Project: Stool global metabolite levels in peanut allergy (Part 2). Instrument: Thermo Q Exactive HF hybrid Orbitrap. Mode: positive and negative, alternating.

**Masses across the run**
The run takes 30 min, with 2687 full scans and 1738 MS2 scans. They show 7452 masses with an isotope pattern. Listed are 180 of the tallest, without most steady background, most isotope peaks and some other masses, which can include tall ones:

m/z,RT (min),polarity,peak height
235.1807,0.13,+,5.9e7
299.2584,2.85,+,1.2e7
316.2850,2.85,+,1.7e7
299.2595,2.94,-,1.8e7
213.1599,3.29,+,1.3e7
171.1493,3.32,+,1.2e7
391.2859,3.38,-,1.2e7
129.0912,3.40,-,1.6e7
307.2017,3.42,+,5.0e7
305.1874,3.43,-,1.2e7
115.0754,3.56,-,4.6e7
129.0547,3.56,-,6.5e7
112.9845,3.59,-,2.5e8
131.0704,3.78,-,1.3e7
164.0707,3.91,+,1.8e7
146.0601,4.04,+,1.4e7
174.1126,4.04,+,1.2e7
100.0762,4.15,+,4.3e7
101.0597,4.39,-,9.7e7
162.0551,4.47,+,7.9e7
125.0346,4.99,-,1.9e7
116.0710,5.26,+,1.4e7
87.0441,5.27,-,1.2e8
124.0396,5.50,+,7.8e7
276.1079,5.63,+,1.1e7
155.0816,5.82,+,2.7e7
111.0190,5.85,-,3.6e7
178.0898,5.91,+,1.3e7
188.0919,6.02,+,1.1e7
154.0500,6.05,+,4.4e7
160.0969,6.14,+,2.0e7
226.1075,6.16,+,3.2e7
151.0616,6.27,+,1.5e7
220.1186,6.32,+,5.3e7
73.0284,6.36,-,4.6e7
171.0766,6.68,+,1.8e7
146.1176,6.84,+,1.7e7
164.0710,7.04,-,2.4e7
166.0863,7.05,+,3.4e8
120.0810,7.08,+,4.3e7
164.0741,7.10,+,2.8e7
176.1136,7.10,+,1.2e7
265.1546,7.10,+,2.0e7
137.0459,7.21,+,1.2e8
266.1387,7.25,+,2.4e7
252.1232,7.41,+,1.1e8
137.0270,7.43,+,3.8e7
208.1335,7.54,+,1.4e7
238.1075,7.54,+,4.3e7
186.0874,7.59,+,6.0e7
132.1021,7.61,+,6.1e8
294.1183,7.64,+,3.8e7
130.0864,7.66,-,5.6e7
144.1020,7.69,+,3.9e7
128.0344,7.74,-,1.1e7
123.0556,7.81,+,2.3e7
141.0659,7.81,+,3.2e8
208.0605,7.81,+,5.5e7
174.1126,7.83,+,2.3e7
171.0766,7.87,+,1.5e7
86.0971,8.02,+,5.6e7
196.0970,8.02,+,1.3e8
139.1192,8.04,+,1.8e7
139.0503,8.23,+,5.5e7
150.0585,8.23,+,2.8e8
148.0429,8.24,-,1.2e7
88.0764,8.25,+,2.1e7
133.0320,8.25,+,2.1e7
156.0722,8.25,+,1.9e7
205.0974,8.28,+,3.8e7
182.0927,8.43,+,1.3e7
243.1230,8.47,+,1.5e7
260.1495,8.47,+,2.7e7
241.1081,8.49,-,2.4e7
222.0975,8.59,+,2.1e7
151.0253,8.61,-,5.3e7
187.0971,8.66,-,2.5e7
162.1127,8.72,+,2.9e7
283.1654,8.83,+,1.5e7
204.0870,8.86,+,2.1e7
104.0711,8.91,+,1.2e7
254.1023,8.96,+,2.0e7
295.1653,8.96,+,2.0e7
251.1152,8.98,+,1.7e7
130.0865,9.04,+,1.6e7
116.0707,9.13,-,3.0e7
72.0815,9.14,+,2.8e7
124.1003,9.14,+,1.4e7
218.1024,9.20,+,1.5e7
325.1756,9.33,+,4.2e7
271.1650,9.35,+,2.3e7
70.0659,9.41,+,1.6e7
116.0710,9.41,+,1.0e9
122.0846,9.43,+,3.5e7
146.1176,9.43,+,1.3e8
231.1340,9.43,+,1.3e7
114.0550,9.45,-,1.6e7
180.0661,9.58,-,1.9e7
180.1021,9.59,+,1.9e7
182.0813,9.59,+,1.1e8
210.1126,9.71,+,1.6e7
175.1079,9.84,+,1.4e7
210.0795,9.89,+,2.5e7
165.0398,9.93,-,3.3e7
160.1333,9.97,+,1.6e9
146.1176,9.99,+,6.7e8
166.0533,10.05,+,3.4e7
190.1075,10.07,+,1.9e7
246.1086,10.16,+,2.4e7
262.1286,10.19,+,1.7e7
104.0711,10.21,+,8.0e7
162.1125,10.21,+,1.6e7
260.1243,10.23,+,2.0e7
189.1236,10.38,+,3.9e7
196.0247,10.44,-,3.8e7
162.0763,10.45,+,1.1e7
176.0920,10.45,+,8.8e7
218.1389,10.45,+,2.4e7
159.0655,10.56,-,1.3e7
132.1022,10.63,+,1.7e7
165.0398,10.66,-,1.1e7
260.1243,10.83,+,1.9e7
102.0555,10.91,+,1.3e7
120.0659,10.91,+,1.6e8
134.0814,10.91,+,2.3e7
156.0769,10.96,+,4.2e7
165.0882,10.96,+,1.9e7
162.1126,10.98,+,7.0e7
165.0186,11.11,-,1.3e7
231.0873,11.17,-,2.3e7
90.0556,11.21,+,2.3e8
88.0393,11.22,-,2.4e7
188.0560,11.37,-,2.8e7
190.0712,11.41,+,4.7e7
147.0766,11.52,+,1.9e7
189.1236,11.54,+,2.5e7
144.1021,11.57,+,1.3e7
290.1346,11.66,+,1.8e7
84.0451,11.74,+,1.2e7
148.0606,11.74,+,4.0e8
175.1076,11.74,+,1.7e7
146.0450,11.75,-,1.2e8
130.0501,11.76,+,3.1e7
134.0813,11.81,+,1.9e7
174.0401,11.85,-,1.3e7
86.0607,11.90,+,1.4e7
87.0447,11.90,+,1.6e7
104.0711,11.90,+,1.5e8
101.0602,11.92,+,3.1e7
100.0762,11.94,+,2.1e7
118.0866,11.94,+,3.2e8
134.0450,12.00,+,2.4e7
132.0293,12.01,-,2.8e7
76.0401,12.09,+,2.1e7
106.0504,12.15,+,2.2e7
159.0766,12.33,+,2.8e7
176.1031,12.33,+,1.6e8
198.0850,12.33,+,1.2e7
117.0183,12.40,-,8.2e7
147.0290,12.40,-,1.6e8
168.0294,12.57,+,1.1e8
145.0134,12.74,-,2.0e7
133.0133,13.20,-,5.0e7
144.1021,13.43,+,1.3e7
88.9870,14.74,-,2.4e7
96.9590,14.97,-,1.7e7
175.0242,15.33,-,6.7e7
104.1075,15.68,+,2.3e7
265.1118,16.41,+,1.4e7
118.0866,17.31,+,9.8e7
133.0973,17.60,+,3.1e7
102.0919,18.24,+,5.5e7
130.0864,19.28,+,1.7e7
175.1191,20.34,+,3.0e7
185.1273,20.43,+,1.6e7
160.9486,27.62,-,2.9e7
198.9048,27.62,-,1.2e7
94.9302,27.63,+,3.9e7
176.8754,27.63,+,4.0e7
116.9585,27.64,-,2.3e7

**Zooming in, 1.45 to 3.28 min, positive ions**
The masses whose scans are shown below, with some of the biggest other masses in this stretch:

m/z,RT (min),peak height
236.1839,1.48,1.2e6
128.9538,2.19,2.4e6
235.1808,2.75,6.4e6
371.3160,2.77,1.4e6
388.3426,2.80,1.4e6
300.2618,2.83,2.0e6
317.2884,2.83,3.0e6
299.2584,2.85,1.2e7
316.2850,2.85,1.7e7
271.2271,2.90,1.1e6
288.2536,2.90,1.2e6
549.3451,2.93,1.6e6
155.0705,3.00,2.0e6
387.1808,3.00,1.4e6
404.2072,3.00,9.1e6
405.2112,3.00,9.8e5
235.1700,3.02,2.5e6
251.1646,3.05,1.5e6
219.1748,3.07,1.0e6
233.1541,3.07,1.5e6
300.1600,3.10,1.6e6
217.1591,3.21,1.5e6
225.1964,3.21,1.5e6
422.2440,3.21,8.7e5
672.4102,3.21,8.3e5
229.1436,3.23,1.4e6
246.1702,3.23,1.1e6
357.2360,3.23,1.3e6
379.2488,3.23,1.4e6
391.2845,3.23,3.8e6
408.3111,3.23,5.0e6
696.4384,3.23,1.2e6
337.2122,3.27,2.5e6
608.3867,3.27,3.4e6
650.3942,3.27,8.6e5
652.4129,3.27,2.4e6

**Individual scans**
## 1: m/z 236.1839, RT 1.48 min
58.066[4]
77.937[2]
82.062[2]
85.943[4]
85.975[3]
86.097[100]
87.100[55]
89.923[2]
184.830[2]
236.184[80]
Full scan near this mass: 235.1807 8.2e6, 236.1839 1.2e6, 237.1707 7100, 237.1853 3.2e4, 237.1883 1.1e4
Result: Ion C14H23N2O+, likely [M+H]+ of C14H22N2O; structure open. The selected precursor is its M+1 isotope peak.

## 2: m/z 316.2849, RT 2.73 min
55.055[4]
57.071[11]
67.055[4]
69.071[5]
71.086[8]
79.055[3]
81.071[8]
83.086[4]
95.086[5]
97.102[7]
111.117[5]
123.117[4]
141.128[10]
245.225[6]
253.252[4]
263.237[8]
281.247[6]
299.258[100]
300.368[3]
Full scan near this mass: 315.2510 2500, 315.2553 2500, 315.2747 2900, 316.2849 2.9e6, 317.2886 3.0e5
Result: Ion formula C18H38NO3+; adduct and structure open.
Peak assignments: 55.055 C4H7+; 57.071 C4H9+; 67.055 C5H7+; 69.071 C5H9+; 71.086 C5H11+; 81.071 C6H9+; 83.086 C6H11+; 95.086 C7H11+; 97.102 C7H13+; 111.117 C8H15+; 123.117 C9H15+; 141.128 C9H17O+; 253.252 C17H33O+ loss of CH5NO2; 263.237 C18H31O+ loss of 2 H2O + NH3; 281.247 C18H33O2+ loss of H2O + NH3; 299.258 C18H35O3+ loss of NH3

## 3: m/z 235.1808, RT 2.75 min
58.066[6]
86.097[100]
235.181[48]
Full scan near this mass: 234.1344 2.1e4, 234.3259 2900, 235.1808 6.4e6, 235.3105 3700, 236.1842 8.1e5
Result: Ion C14H23N2O+, likely [M+H]+ of C14H22N2O; structure open.
Peak assignments: 58.066 C3H8N+; 86.097 C5H12N+; 235.181 C14H23N2O+ precursor

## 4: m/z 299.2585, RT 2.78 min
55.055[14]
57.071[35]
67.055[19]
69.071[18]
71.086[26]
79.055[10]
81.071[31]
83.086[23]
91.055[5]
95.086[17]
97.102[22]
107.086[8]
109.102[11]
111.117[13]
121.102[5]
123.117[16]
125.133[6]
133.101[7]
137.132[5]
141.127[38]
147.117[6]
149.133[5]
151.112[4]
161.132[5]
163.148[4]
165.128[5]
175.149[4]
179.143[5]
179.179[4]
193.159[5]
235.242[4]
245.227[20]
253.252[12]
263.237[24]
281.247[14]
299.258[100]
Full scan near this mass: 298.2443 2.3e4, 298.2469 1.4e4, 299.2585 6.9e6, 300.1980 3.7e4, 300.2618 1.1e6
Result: Elutes with scan 2, which has this ion among its fragments, so it may be a piece formed before the scan. Without that clue: Ion formula C18H35O3+; adduct and structure open.
Peak assignments: 55.055 C4H7+; 57.071 C4H9+; 67.055 C5H7+; 69.071 C5H9+; 71.086 C5H11+; 79.055 C6H7+; 81.071 C6H9+; 83.086 C6H11+; 91.055 C7H7+; 95.086 C7H11+; 97.102 C7H13+; 107.086 C8H11+; 109.102 C8H13+; 111.117 C8H15+; 121.102 C9H13+; 123.117 C9H15+; 125.133 C9H17+; 133.101 C10H13+; 137.132 C10H17+; 141.127 C9H17O+; 147.117 C11H15+; 149.133 C11H17+; 151.112 C10H15O+; 161.132 C12H17+; 163.148 C12H19+; 179.179 C13H23+; 235.242 C17H31+ loss of CH2O2 + H2O; 245.227 C18H29+ loss of 3 H2O; 253.252 C17H33O+ loss of CH2O2; 263.237 C18H31O+ loss of 2 H2O; 281.247 C18H33O2+ loss of H2O; 299.258 C18H35O3+ precursor

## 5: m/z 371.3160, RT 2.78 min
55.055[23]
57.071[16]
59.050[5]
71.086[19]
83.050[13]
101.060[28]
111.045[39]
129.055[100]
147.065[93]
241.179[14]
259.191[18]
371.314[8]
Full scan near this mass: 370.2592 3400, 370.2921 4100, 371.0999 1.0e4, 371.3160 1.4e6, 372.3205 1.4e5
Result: [M+H]+, C22H42O4, CCCCC(CC)COC(=O)CCCCC(=O)OCC(CC)CCCC, Di(2-ethylhexyl) adipate [level 2].
Peak assignments: 55.055 C4H7+; 57.071 C4H9+ (piece *CCCC); 59.050 C3H7O+; 71.086 C5H11+; 83.050 C5H7O+; 101.060 C5H9O2+; 111.045 C6H7O2+; 129.055 C6H9O3+; 147.065 C6H11O4+; 241.179 C14H25O3+ (piece *C(=O)CCCCC(=O)OCC(CC)CCCC); 259.191 C14H27O4+ (piece *OC(=O)CCCCC(=O)OCC(CC)CCCC); 371.314 C22H43O4+ precursor

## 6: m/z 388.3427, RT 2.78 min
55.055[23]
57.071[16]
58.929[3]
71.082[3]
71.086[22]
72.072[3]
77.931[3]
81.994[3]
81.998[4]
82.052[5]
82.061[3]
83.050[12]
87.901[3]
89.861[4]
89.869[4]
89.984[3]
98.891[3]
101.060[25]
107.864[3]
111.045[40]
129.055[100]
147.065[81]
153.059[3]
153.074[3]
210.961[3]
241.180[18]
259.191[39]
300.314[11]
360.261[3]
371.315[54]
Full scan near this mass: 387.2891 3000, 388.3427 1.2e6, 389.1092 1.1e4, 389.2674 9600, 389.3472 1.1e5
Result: Comes out with scan 5, and together they fit one molecule, C22H42O4, as [M+H]+ there and [M+NH4]+ here. [M+NH4]+ of C22H42O4, probably Di(2-ethylhexyl) adipate, CCCCC(CC)COC(=O)CCCCC(=O)OCC(CC)CCCC. Likely class: Fatty Acyls.
Chance of each structure for C22H42O4 [M+NH4]+: Di(2-ethylhexyl) adipate, CCCCC(CC)COC(=O)CCCCC(=O)OCC(CC)CCCC (0.82); Dioctyl adipate, CCCCCCCCOC(=O)CCCCC(=O)OCCCCCCCC (0.07); other (0.11)
Peak assignments: 55.055 C4H7+; 57.071 C4H9+ (piece *CCCC); 71.086 C5H11+; 83.050 C5H7O+; 101.060 C5H9O2+; 111.045 C6H7O2+; 129.055 C6H9O3+; 147.065 C6H11O4+; 259.191 C14H27O4+ (piece *OC(=O)CCCCC(=O)OCC(CC)CCCC); 371.315 C22H43O4+ loss of NH3

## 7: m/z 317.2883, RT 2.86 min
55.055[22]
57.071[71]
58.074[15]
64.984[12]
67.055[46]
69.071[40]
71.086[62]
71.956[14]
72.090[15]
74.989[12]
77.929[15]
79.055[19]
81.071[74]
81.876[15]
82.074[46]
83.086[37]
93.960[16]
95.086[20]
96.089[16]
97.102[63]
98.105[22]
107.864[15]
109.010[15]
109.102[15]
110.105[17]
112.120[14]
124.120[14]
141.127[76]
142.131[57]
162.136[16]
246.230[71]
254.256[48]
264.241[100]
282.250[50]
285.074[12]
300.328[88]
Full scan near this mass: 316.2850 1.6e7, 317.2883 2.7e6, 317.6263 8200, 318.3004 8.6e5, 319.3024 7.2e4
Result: Ion formula C18H38NO3+; adduct and structure open. The selected precursor is its M+1 isotope peak.

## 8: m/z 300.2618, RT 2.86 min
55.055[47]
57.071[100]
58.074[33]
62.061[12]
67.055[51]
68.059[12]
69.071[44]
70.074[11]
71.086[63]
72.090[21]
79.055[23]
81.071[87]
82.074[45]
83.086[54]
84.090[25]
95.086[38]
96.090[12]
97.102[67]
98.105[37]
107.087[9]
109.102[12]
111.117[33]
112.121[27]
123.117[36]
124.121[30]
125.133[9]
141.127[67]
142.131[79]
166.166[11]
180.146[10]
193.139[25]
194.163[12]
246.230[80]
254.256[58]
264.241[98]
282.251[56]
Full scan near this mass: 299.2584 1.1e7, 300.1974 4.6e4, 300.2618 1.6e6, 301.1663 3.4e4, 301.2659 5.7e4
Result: Ion C18H35O3+, likely [M+H]+ of C18H34O3; structure open. Likely class: Fatty Acyls. The selected precursor is its M+1 isotope peak.

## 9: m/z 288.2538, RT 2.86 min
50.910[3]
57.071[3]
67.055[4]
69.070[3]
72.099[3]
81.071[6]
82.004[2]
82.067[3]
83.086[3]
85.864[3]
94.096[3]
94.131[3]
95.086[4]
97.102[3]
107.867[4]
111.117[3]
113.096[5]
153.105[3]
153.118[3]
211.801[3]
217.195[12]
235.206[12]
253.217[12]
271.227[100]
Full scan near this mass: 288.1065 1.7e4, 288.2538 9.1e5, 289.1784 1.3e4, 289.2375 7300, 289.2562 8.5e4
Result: Ion formula C16H34NO3+; adduct and structure open. Likely class: Fatty Acyls.
Peak assignments: 81.071 C6H9+; 113.096 C7H13O+; 217.195 C16H25+; 235.206 C16H27O+ loss of 2 H2O + NH3; 253.217 C16H29O2+ loss of H2O + NH3; 271.227 C16H31O3+ loss of NH3

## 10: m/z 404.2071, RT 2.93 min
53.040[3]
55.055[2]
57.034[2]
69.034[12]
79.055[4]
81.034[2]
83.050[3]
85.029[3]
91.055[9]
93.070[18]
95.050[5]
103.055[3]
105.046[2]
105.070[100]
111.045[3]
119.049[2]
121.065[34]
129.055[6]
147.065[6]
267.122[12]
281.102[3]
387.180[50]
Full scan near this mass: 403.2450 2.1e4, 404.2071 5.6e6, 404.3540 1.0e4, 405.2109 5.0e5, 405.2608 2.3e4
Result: Ion C22H30NO6+, likely [M+NH4]+ of C22H26O6; structure open.
Chance of each structure for C22H26O6 [M+NH4]+: Cc1ccc(C2OC3COC(c4ccc(C)cc4)OC3C(C(O)CO)O2)cc1 (0.47); Cc1cccc(C2OC3COC(c4cccc(C)c4)OC3C(C(O)CO)O2)c1 (0.06); Cc1ccccc1C1OC2COC(c3ccccc3C)OC2C(C(O)CO)O1 (0.05); Cc1ccc(C2OCC(C3OC(c4ccc(C)cc4)OC3C(O)CO)O2)cc1 (0.04); other (0.38)
Peak assignments: 69.034 C4H5O+; 79.055 C6H7+; 91.055 C7H7+; 93.070 C7H9+; 95.050 C6H7O+; 105.070 C8H9+; 121.065 C8H9O+; 129.055 C6H9O3+; 147.065 C6H11O4+; 267.122 C14H19O5+; 387.180 C22H27O6+ loss of NH3

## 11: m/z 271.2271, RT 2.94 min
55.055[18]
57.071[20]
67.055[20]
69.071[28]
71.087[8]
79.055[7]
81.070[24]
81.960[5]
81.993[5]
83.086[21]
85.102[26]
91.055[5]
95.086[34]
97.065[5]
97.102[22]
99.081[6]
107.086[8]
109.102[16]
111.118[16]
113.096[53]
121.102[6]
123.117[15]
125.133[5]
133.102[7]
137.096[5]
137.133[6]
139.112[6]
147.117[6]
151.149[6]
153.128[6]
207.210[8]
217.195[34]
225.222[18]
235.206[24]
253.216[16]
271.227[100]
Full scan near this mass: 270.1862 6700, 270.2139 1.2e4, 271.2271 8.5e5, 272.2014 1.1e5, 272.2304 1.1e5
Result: Elutes with scan 9, whose fragments include this mass, so it may be a piece formed before the scan. Without that clue: Ion formula C16H31O3+; adduct and structure open.
Peak assignments: 55.055 C4H7+; 57.071 C4H9+; 67.055 C5H7+; 69.071 C5H9+; 71.087 C5H11+; 79.055 C6H7+; 81.070 C6H9+; 83.086 C6H11+; 85.102 C6H13+; 91.055 C7H7+; 95.086 C7H11+; 97.065 C6H9O+; 97.102 C7H13+; 99.081 C6H11O+; 107.086 C8H11+; 109.102 C8H13+; 111.118 C8H15+; 113.096 C7H13O+; 121.102 C9H13+; 123.117 C9H15+; 125.133 C9H17+; 133.102 C10H13+; 137.096 C9H13O+; 137.133 C10H17+; 139.112 C9H15O+; 147.117 C11H15+; 151.149 C11H19+; 153.128 C10H17O+; 207.210 C15H27+ loss of CH2O2 + H2O; 217.195 C16H25+ loss of 3 H2O; 225.222 C15H29O+ loss of CH2O2; 235.206 C16H27O+ loss of 2 H2O; 253.216 C16H29O2+ loss of H2O; 271.227 C16H31O3+ precursor

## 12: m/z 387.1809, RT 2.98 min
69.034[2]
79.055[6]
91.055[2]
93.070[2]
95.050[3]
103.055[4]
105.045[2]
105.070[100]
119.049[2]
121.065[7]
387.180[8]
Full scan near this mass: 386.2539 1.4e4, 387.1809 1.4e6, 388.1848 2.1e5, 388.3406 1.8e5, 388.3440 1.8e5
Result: Elutes with scan 10, and the two masses fit one molecule, C22H26O6, as [M+NH4]+ there and [M+H]+ here. So this ion is probably C22H27O6+.
Peak assignments: 79.055 C6H7+; 105.070 C8H9+; 121.065 C8H9O+; 387.180 C22H27O6+ precursor

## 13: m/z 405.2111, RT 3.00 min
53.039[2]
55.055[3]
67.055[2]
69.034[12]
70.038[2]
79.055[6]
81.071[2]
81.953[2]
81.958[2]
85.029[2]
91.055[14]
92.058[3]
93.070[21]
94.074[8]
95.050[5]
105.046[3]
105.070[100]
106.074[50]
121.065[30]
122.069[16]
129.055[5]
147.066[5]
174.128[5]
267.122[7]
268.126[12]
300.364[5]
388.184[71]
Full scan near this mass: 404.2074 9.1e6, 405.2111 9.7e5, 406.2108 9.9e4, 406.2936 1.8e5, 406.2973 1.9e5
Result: Ion C22H30NO6+, likely [M+NH4]+ of C22H26O6; structure open. The selected precursor is its M+1 isotope peak.

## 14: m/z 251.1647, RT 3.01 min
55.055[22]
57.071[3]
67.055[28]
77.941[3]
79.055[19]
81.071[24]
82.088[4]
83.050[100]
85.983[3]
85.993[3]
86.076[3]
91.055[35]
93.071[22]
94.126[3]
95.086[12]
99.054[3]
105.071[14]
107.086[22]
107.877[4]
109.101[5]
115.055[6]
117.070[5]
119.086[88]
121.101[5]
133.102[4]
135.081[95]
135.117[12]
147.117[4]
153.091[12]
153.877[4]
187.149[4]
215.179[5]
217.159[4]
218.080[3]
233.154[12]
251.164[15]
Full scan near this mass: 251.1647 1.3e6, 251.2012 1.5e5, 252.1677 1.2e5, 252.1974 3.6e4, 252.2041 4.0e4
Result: Ion formula C15H23O3+; adduct and structure open.
Peak assignments: 55.055 C4H7+; 67.055 C5H7+; 79.055 C6H7+; 81.071 C6H9+; 83.050 C5H7O+; 91.055 C7H7+; 93.071 C7H9+; 95.086 C7H11+; 105.071 C8H9+; 107.086 C8H11+; 109.101 C8H13+; 115.055 C9H7+; 117.070 C9H9+; 119.086 C9H11+; 121.101 C9H13+; 135.081 C9H11O+; 135.117 C10H15+; 153.091 C9H13O2+ loss of C6H10O; 187.149 C14H19+ loss of CH2O2 + H2O; 233.154 C15H21O2+ loss of H2O; 251.164 C15H23O3+ precursor

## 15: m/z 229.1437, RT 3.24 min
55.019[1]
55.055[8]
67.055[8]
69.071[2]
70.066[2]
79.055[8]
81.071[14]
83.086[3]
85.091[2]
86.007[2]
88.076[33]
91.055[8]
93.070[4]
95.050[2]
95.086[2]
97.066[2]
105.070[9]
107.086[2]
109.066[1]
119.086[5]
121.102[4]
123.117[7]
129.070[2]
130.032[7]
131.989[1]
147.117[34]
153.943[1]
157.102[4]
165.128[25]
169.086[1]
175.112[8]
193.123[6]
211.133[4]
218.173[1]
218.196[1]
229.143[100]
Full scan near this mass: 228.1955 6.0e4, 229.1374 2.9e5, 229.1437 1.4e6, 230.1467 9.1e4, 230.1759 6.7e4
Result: A weak lead: FA 12:2;O2, C12H20O4, [M+H]+.
Peak assignments: 55.055 C4H7+; 67.055 C5H7+; 69.071 C5H9+; 79.055 C6H7+; 81.071 C6H9+; 83.086 C6H11+; 91.055 C7H7+; 93.070 C7H9+; 95.050 C6H7O+; 95.086 C7H11+; 97.066 C6H9O+; 105.070 C8H9+; 107.086 C8H11+; 109.066 C7H9O+; 119.086 C9H11+; 121.102 C9H13+; 123.117 C9H15+; 129.070 C10H9+; 147.117 C11H15+; 157.102 C12H13+; 165.128 C11H17O+ loss of CH2O2 + H2O; 175.112 C12H15O+ loss of 3 H2O; 193.123 C12H17O2+ loss of 2 H2O; 211.133 C12H19O3+ loss of H2O; 229.143 C12H21O4+ precursor

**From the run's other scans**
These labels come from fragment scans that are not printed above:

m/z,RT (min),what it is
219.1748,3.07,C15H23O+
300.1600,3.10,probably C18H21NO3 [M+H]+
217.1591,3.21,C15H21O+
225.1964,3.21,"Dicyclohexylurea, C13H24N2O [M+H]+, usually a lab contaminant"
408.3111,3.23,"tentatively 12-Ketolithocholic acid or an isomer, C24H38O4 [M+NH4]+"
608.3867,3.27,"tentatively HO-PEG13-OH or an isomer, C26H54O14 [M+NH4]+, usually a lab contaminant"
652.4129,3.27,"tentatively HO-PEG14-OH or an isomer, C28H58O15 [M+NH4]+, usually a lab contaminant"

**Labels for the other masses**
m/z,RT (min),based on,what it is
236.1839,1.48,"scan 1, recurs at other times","perhaps an isotope peak of C14H23N2O+ (perhaps background, or a peak's tail)"
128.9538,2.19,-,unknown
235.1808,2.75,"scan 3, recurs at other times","probably C14H22N2O [M+H]+ (perhaps background, or a peak's tail)"
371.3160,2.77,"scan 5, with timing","probably [M+H]+ of the molecule that gives 388.3426 (likely Di(2-ethylhexyl) adipate), usually a lab contaminant"
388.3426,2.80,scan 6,"likely Di(2-ethylhexyl) adipate, C22H42O4 [M+NH4]+, usually a lab contaminant"
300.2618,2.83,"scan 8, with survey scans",probably an isotope peak of 299.2584
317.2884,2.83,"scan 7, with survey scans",probably an isotope peak of 316.2850
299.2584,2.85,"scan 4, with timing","C18H35O3+, probably an in-source fragment of the molecule that gives 316.2850 (C18H38NO3+)"
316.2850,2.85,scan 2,C18H38NO3+
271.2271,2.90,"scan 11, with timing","C16H31O3+, probably an in-source fragment of the molecule that gives 288.2536 (C16H34NO3+)"
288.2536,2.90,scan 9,C16H34NO3+
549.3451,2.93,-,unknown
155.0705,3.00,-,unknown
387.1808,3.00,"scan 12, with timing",probably [M+H]+ of the molecule that gives 404.2072 (C22H26O6)
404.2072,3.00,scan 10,probably C22H26O6 [M+NH4]+
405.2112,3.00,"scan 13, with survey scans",probably an isotope peak of 404.2072
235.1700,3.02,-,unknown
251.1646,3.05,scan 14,C15H23O3+
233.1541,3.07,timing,probably an in-source fragment of the molecule that gives 251.1646 (C15H23O3+)
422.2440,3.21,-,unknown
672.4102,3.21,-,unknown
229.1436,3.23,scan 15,"tentatively FA 12:2;O2, C12H20O4 [M+H]+"
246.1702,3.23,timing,probably [M+NH4]+ of the molecule that gives 229.1436 (tentatively FA 12:2;O2)
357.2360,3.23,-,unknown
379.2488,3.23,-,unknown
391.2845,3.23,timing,probably [M+H]+ of the molecule that gives 408.3111 (tentatively 12-Ketolithocholic acid or an isomer)
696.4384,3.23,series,"likely a PEG-type polymer or detergent, in a series 44.026 Da apart in neutral mass"
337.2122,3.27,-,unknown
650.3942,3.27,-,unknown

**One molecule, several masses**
- At 2.80 min, 2 masses probably come from one molecule, likely Di(2-ethylhexyl) adipate (C22H42O4), usually a lab contaminant: 388.3426 [M+NH4]+ and 371.3160 [M+H]+.
- At 3.00 min, 2 masses probably come from one molecule, C22H26O6: 404.2072 [M+NH4]+ and 387.1808 [M+H]+.
- At 3.23 min, 2 masses probably come from one molecule, tentatively FA 12:2;O2 (C12H20O4): 229.1436 [M+H]+ and 246.1702 [M+NH4]+.
- At 3.23 min, 2 masses probably come from one molecule, tentatively 12-Ketolithocholic acid or an isomer (C24H38O4): 408.3111 [M+NH4]+ and 391.2845 [M+H]+.